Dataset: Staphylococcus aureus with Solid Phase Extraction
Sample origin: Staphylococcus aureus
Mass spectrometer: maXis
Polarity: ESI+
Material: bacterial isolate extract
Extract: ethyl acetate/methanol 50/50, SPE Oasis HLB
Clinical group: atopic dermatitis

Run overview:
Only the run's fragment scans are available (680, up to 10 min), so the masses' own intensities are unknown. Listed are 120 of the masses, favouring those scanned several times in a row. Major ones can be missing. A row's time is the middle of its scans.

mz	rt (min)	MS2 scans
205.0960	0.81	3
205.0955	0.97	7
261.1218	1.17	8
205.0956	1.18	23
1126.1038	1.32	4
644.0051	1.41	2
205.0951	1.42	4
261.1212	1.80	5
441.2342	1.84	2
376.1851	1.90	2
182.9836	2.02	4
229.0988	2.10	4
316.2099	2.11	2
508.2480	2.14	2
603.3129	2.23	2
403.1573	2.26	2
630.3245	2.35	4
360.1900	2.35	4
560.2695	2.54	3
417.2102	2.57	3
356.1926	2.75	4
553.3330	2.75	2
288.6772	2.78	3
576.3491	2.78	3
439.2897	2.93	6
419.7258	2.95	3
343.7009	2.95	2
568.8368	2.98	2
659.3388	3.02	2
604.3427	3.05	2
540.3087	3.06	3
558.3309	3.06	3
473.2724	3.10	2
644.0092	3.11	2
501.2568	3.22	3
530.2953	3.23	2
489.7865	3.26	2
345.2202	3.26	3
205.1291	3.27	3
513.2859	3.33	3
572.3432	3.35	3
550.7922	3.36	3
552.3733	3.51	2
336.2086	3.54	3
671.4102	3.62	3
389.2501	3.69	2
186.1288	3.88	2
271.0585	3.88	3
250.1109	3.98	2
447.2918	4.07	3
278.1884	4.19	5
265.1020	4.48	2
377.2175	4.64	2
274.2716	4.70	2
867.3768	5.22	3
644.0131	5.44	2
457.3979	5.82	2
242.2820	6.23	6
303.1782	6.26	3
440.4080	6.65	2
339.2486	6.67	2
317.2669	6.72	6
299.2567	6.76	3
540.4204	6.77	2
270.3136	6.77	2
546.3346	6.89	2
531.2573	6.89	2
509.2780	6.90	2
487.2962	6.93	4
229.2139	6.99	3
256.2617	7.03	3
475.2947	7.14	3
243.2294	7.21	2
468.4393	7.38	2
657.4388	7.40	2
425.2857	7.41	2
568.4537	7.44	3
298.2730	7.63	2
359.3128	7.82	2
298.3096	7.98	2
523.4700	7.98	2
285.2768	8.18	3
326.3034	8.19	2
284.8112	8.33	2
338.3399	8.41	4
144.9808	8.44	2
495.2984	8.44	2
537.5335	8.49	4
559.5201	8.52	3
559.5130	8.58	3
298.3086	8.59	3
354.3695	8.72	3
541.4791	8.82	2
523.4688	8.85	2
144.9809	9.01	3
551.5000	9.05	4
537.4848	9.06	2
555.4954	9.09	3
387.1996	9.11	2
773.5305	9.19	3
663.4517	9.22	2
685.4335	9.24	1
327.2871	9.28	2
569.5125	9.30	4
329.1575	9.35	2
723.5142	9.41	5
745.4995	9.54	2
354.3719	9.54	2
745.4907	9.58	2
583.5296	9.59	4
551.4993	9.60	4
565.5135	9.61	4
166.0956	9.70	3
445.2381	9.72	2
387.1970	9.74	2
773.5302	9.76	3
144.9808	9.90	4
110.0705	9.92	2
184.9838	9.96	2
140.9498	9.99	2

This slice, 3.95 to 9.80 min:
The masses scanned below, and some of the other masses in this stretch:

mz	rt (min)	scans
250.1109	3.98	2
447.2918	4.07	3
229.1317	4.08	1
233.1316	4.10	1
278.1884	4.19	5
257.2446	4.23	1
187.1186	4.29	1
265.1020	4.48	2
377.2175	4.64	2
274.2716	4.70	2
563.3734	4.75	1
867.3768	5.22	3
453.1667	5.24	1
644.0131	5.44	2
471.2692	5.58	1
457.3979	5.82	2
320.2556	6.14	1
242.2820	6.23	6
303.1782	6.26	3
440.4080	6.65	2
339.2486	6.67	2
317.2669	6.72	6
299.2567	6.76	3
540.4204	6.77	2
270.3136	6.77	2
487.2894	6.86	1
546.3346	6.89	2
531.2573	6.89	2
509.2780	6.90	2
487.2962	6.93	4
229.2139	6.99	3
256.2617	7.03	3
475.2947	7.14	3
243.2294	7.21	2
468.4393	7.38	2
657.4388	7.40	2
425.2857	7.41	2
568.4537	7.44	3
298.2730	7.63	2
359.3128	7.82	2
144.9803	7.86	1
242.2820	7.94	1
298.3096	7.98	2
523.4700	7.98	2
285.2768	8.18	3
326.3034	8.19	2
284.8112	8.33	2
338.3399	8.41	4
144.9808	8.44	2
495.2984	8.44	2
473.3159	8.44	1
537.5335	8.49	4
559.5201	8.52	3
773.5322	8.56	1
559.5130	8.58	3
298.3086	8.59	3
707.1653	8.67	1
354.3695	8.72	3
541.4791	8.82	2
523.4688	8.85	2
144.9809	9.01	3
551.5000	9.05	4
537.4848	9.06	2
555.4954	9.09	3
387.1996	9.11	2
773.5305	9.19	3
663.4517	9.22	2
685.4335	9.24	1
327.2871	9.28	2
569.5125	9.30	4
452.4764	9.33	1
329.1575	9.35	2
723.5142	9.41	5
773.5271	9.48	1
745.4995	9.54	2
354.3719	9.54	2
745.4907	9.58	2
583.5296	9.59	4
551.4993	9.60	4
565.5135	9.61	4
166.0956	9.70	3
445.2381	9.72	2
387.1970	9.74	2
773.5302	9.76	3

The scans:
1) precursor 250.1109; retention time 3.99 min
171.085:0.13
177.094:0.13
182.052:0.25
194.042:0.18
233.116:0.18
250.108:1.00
Composition C11H16N5S+; not identified further. A better scan would help confirm this.

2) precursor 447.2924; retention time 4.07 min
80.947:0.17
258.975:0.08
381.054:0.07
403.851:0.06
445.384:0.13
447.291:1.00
Best ion formula, uncertain: C21H44NaO8+. Another ion of the same compound would help confirm this.

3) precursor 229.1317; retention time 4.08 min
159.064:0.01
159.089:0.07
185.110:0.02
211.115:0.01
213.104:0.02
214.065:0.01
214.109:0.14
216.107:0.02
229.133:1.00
Best ion formula, uncertain: C14H17N2O+.
Candidates for C14H16N2O [M+H]+, with the chance of each: 7-methoxy-1,2,3,4-tetrahydroacridin-9-amine, COc1ccc2nc3c(c(N)c2c1)CCCC3, p=18%; something else, p=82%
Fragment ions: 159.089 = C10H11N2+ loss of C4H6O; 229.133 = precursor

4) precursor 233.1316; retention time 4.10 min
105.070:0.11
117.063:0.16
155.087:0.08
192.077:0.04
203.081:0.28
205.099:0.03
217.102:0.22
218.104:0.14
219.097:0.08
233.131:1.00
Composition C18H17+; not identified further. A better scan would help confirm this.

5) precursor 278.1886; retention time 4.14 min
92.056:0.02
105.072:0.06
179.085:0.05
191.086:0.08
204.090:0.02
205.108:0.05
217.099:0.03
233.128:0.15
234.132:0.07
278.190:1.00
Composition C20H24N+; not identified further. A better scan would help confirm this.

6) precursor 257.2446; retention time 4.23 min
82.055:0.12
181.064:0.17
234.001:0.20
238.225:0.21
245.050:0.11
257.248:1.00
Best ion formula, uncertain: C16H33O2+. A better scan would help confirm this.

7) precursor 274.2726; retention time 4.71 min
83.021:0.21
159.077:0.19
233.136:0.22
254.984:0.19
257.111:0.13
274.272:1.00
Composition C16H36NO2+; not identified further. A better scan would help confirm this.

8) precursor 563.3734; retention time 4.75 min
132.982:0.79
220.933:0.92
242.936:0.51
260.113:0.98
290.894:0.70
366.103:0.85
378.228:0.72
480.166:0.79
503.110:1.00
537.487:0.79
Best ion formula, uncertain: C27H56NaO10+. Another ion of the same compound would help confirm this. Much of the strong signal is not assigned to this ion.

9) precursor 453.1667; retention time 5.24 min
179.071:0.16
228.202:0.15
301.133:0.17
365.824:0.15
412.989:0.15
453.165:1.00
Best ion formula, uncertain: C24H30KO6+. Another ion of the same compound would help confirm this.

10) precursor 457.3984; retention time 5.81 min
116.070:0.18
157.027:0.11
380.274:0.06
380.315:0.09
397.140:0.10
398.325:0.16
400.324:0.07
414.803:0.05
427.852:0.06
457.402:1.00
Precursor loses C3H9N to 398.325. Small ions: 116.070 C5H10NO2+.

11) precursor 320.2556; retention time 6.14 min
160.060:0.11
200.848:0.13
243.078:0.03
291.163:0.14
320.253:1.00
Best ion formula, uncertain: C18H35NNaO2+. Another ion of the same compound would help confirm this.

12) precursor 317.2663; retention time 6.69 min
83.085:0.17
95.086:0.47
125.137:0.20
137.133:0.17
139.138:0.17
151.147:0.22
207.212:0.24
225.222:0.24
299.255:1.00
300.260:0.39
Tentatively the lipid MG 15:0 (C18H36O4, [M+H]+).
Fragment ions: 83.085 = C6H11+; 95.086 = C7H11+; 137.133 = C10H17+; 151.147 = C11H19+; 207.212 = C15H27+; 225.222 = C15H29O+ loss of C3H8O3; 299.255 = C18H35O3+ loss of H2O

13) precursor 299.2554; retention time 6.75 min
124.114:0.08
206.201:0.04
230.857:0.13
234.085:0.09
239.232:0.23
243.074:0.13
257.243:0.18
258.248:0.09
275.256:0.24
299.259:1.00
Best ion formula, uncertain: C18H35O3+. A better scan would help confirm this.

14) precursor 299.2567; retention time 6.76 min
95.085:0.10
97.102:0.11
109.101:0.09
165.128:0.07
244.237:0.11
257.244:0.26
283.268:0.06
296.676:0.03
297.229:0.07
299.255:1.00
Best ion formula, uncertain: C18H35O3+. A better scan would help confirm this.
Fragment ions: 95.085 = C7H11+; 97.102 = C7H13+; 109.101 = C8H13+ loss of C10H22O3; 257.244 = C16H33O2+ loss of C2H2O; 299.255 = precursor

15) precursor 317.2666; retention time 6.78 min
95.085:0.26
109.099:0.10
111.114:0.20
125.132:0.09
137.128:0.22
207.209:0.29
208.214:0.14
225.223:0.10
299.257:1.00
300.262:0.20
Likely formula C18H36O4 ([M+H]+, ion C18H37O4+). Class: Glycerolipids.
Fragment ions: 95.085 = C7H11+; 109.099 = C8H13+; 125.132 = C9H17+ loss of C9H20O4; 207.209 = C15H27+; 225.223 = C15H29O+ loss of C3H8O3; 299.257 = C18H35O3+ loss of H2O

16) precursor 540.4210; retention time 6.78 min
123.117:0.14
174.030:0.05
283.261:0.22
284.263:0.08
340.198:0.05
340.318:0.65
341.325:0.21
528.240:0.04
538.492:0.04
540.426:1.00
Likely formula C31H57NO6 ([M+H]+, ion C31H58NO6+). Class: Fatty Acyls.
Candidates for C31H57NO6 [M+H]+, with the chance of each: CCCCCCCCCCCCCCCC(=O)OCCN1C(C)(C)CC(OC(=O)CCC(=O)O)CC1(C)C (in silico), p=23%; something else, p=77%
Fragment ions: 123.117 = C9H15+; 283.261 = C18H35O2+; 340.318 = C21H42NO2+; 540.426 = precursor

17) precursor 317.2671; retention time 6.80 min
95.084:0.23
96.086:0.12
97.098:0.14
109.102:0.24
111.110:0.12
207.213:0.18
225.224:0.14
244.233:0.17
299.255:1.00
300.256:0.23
Likely the lipid MG 15:0 (C18H36O4, [M+H]+). A better scan would help confirm this.
Fragment ions: 95.084 = C7H11+; 109.102 = C8H13+; 299.255 = C18H35O3+ loss of H2O

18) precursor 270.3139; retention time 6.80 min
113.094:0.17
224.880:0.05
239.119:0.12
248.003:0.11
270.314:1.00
Best ion formula, uncertain: C18H40N+.

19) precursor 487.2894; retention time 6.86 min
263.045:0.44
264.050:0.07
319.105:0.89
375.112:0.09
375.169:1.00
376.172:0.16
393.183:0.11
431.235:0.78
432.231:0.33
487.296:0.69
[M+H]+ of C29H43O4P; best candidate, uncertain: CC(C)(C)c1cc2c(c(C(C)(C)C)c1)OP(=O)(O)Oc1c(cc(C(C)(C)C)cc1C(C)(C)C)C2.
Candidates for C29H43O4P [M+H]+, with the chance of each: CC(C)(C)c1cc2c(c(C(C)(C)C)c1)OP(=O)(O)Oc1c(cc(C(C)(C)C)cc1C(C)(C)C)C2, p=52%; CC(C)(C)c1ccc2c(C(C)(C)C)c1Cc1c(C(C)(C)C)ccc(c1C(C)(C)C)OP(=O)(O)O2, p=4%; COP1(=O)Oc2c(cc(C(C)(C)C)cc2C(C)(C)C)-c2cc(C(C)(C)C)cc(C(C)(C)C)c2O1, p=4%; CC(C)(C)c1cc2c(c(C(C)(C)C)c1)Cc1c(cc(C(C)(C)C)cc1C(C)(C)C)OP(=O)(O)O2, p=4%; something else, p=36%
Fragment ions: 319.105 = C17H20O4P+ loss of C12H24; 375.169 = C21H28O4P+ loss of C8H16; 431.235 = C25H36O4P+ loss of C4H8; 487.296 = precursor

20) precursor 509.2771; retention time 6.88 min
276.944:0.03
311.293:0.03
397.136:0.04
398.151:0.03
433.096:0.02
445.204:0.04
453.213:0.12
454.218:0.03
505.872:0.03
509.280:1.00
Best ion formula, uncertain: C29H43NaO4P+. Another ion of the same compound would help confirm this.

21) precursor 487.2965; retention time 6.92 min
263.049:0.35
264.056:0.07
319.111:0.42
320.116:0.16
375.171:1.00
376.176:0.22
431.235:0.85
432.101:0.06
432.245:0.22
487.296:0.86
[M+H]+ of C29H43O4P; best candidate, uncertain: CC(C)(C)c1cc2c(c(C(C)(C)C)c1)OP(=O)(O)Oc1c(cc(C(C)(C)C)cc1C(C)(C)C)C2.
Candidates for C29H43O4P [M+H]+, with the chance of each: CC(C)(C)c1cc2c(c(C(C)(C)C)c1)OP(=O)(O)Oc1c(cc(C(C)(C)C)cc1C(C)(C)C)C2, p=55%; COP1(=O)Oc2c(cc(C(C)(C)C)cc2C(C)(C)C)-c2cc(C(C)(C)C)cc(C(C)(C)C)c2O1, p=3%; CC(C)(C)c1cc(C(C)(C)C)c2cc1Cc1cc(c(C(C)(C)C)cc1C(C)(C)C)OP(=O)(O)O2, p=3%; something else, p=39%
Fragment ions: 319.111 = C17H20O4P+ loss of C12H24; 375.171 = C21H28O4P+ loss of C8H16; 431.235 = C25H36O4P+ loss of C4H8; 487.296 = precursor

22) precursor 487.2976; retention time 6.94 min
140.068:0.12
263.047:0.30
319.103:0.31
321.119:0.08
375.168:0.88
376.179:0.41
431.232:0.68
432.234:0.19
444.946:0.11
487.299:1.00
Best ion formula, uncertain: C29H44O4P+. A better scan would help confirm this.
Candidates for C29H43O4P [M+H]+, with the chance of each: CC(C)(C)c1cc2c(c(C(C)(C)C)c1)OP(=O)(O)Oc1c(cc(C(C)(C)C)cc1C(C)(C)C)C2, p=31%; something else, p=69%
Fragment ions: 375.168 = C21H28O4P+ loss of C8H16; 431.232 = C25H36O4P+ loss of C4H8; 487.299 = precursor

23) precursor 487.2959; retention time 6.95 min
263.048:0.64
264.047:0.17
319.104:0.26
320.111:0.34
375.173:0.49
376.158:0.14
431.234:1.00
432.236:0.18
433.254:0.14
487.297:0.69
Likely formula C29H43O4P ([M+H]+, ion C29H44O4P+).

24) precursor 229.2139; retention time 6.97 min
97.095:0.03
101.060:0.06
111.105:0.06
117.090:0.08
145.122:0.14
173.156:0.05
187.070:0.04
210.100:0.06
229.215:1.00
Best ion formula, uncertain: C14H29O2+.
Candidates for C14H28O2 [M+H]+, with the chance of each: Hexyl octanoate, CCCCCCCC(=O)OCCCCCC, p=49%; something else, p=51%
Fragment ions: 101.060 = C5H9O2+ loss of C9H20; 117.090 = C6H13O2+ loss of C8H16; 145.122 = C8H17O2+ loss of C6H12; 229.215 = precursor

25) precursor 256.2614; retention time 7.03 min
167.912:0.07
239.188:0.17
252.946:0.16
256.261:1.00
Best ion formula, uncertain: C16H34NO+.

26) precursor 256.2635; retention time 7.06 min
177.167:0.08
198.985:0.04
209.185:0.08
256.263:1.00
Best ion formula, uncertain: C16H34NO+.

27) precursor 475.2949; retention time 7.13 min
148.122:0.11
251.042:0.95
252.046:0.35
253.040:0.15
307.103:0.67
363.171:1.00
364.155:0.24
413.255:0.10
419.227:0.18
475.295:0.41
Best ion formula, uncertain: C28H44O4P+. A better scan would help confirm this. Much of the strong signal is not assigned to this ion.

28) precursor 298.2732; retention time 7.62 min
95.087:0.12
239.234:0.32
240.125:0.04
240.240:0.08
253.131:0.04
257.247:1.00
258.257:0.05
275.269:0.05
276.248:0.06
Composition C18H36NO2+; not identified further.
Fragment ions: 239.234 = C16H31O+ loss of C2H5NO; 257.247 = C16H33O2+ loss of C2H3N

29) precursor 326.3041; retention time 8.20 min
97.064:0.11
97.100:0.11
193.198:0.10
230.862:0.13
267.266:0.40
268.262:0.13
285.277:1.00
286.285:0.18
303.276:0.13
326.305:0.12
Composition C20H40NO2+; not identified further.
Fragment ions: 97.064 = C6H9O+; 97.100 = C7H13+; 267.266 = C18H35O+ loss of C2H5NO; 268.262 = C17H34NO+ loss of C3H6O; 285.277 = C18H37O2+ loss of C2H3N; 326.305 = precursor

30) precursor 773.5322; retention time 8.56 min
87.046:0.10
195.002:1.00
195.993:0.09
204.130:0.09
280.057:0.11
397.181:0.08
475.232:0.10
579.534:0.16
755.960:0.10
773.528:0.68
Best ion formula, uncertain: C40H79NaO10P+.
Fragment ions: 195.002 = C3H9NaO6P+; 773.528 = precursor

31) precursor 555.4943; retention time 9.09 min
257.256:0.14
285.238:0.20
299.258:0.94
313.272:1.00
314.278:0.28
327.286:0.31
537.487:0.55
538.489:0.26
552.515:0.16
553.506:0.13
Likely formula C34H66O5 ([M+H]+, ion C34H67O5+). Class: Glycerolipids.
Fragment ions: 285.238 = C17H33O3+; 299.258 = C18H35O3+; 313.272 = C19H37O3+; 327.286 = C20H39O3+; 537.487 = C34H65O4+ loss of H2O

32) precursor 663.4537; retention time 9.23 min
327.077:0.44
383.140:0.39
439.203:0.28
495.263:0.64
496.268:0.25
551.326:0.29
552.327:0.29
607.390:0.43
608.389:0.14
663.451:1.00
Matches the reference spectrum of Tris(2,4-di-tert-butylphenyl)phosphate. Formula C42H63O4P, ion [M+H]+, structure CC(C)(C)c1ccc(OP(=O)(Oc2ccc(C(C)(C)C)cc2C(C)(C)C)Oc2ccc(C(C)(C)C)cc2C(C)(C)C)c(C(C)(C)C)c1.
Fragment ions: 383.140 = C22H24O4P+; 439.203 = C26H32O4P+; 495.263 = C30H40O4P+ loss of C12H24; 551.326 = C34H48O4P+ loss of C8H16; 607.390 = C38H56O4P+ loss of C4H8; 663.451 = precursor

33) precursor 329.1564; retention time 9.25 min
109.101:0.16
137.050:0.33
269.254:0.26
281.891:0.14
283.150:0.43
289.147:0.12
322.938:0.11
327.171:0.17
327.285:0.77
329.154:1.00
Precursor loses CH2O2 to 283.150. Small ions: 109.101 C8H13+.

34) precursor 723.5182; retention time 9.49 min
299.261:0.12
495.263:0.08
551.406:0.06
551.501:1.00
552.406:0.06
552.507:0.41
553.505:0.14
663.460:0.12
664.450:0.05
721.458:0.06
Likely formula C38H75O10P ([M+H]+, ion C38H76O10P+).
Fragment ions: 551.406 = C29H60O7P+ loss of C9H16O3; 551.501 = C35H67O4+ loss of C3H9O6P; 663.460 = C35H68O9P+ loss of C3H8O

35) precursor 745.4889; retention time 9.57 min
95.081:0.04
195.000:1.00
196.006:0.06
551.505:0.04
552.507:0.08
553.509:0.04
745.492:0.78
Likely formula C38H75O10P ([M+Na]+, ion C38H75NaO10P+). Class: Glycerophospholipids.

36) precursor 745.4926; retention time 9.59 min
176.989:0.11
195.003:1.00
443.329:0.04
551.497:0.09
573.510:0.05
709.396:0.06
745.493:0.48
Likely formula C38H75O10P ([M+Na]+, ion C38H75NaO10P+).

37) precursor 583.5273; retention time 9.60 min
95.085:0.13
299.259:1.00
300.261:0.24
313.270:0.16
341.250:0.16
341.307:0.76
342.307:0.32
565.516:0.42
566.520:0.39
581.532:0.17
Best ion formula, uncertain: C36H71O5+.
Fragment ions: 95.085 = C7H11+; 299.259 = C18H35O3+; 313.270 = C19H37O3+; 341.307 = C21H41O3+; 565.516 = C36H69O4+ loss of H2O

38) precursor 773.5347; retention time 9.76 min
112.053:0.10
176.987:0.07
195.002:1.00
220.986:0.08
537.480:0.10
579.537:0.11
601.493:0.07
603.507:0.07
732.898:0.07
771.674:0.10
Best ion formula, uncertain: C40H79NaO10P+. A better scan would help confirm this.
Fragment ions: 195.002 = C3H9NaO6P+; 579.537 = C37H71O4+ loss of C3H8NaO6P; 603.507 = C35H72O5P+ loss of C5H7NaO5

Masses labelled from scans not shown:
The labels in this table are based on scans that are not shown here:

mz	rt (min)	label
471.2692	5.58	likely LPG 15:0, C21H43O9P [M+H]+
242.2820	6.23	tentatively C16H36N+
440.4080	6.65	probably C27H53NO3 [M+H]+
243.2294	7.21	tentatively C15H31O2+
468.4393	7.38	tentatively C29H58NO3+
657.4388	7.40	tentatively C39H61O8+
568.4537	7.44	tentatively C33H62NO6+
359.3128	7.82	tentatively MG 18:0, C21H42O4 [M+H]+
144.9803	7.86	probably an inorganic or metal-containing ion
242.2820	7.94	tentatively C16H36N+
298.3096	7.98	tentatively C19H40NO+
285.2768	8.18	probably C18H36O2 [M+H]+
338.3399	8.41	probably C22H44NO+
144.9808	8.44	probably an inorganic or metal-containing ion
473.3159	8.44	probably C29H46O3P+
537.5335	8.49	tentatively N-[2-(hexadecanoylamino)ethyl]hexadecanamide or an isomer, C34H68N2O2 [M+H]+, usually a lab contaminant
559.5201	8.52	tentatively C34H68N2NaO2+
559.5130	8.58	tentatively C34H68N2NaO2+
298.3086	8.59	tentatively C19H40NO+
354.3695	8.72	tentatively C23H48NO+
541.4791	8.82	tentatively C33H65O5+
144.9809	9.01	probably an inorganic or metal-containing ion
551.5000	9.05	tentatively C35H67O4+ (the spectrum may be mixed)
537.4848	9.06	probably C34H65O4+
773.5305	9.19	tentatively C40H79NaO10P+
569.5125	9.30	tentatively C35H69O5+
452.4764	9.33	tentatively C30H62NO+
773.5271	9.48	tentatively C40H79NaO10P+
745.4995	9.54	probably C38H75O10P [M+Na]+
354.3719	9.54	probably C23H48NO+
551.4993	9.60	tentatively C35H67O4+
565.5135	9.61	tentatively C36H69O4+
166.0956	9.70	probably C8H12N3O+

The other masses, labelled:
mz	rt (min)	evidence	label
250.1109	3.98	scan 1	probably C11H16N5S+
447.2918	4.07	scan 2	tentatively C21H44NaO8+
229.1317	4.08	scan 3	tentatively C14H17N2O+
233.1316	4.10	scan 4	probably C18H17+
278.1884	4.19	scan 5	probably C20H24N+
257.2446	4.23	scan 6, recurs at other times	tentatively C16H33O2+ (perhaps background, or a peak's tail)
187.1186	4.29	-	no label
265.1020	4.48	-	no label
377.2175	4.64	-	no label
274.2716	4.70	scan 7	probably C16H36NO2+
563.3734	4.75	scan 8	tentatively C27H56NaO10+ (the spectrum may be mixed)
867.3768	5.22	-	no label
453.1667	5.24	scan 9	tentatively C24H30KO6+
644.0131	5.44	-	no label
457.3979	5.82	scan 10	no label
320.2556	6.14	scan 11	tentatively C18H35NNaO2+
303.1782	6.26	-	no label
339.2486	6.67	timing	probably [M+Na]+ of the molecule that gives 317.2669 (likely MG 15:0)
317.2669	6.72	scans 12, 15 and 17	likely MG 15:0, C18H36O4 [M+H]+
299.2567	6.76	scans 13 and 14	tentatively C18H35O3+
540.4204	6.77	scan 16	probably C31H57NO6 [M+H]+
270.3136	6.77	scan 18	tentatively C18H40N+
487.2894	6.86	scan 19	tentatively CC(C)(C)c1cc2c(c(C(C)(C)C)c1)OP(=O)(O)Oc1c(cc(C(C)(C)C)cc1C(C)(C)C)C2, C29H43O4P [M+H]+, usually a lab contaminant
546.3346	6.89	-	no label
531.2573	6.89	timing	probably [M+2Na-H]+ of the molecule that gives 487.2894 (C29H43O4P), usually a lab contaminant
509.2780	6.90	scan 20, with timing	probably [M+Na]+ of the molecule that gives 487.2962 (C29H43O4P), usually a lab contaminant
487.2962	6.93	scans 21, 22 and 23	tentatively CC(C)(C)c1cc2c(c(C(C)(C)C)c1)OP(=O)(O)Oc1c(cc(C(C)(C)C)cc1C(C)(C)C)C2, C29H43O4P [M+H]+, usually a lab contaminant
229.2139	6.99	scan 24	tentatively C14H29O2+
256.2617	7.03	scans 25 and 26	tentatively C16H34NO+
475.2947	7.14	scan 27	tentatively C28H44O4P+ (the spectrum may be mixed)
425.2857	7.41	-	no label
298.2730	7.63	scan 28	C18H36NO2+
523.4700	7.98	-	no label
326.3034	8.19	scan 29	C20H40NO2+
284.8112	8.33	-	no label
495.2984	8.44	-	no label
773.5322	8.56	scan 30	tentatively C40H79NaO10P+
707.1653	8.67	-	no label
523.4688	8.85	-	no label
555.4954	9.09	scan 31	probably C34H66O5 [M+H]+
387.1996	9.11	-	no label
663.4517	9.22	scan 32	putatively Tris(2,4-di-tert-butylphenyl)phosphate, C42H63O4P [M+H]+, usually a lab contaminant
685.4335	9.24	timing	probably [M+Na]+ of the molecule that gives 663.4517 (putatively Tris(2,4-di-tert-butylphenyl)phosphate), usually a lab contaminant
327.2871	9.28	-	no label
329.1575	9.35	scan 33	no label
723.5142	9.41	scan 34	probably C38H75O10P [M+H]+
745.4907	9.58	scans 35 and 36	probably C38H75O10P [M+Na]+
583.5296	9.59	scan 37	tentatively C36H71O5+
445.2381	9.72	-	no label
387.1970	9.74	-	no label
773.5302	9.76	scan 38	tentatively C40H79NaO10P+

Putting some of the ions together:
- At 6.72 min, 2 masses probably come from one molecule, likely MG 15:0 (C18H36O4): 317.2669 [M+H]+ and 339.2486 [M+Na]+.
- At 6.86 min, 2 masses probably come from one molecule, tentatively CC(C)(C)c1cc2c(c(C(C)(C)C)c1)OP(=O)(O)Oc1c(cc(C(C)(C)C)cc1C(C)(C)C)C2 (C29H43O4P), usually a lab contaminant: 487.2894 [M+H]+ and 531.2573 [M+2Na-H]+.
- At 6.93 min, 2 masses probably come from one molecule, tentatively CC(C)(C)c1cc2c(c(C(C)(C)C)c1)OP(=O)(O)Oc1c(cc(C(C)(C)C)cc1C(C)(C)C)C2 (C29H43O4P), usually a lab contaminant: 487.2962 [M+H]+ and 509.2780 [M+Na]+.
- At 9.22 min, 2 masses probably come from one molecule, putatively Tris(2,4-di-tert-butylphenyl)phosphate (C42H63O4P), usually a lab contaminant: 663.4517 [M+H]+ and 685.4335 [M+Na]+.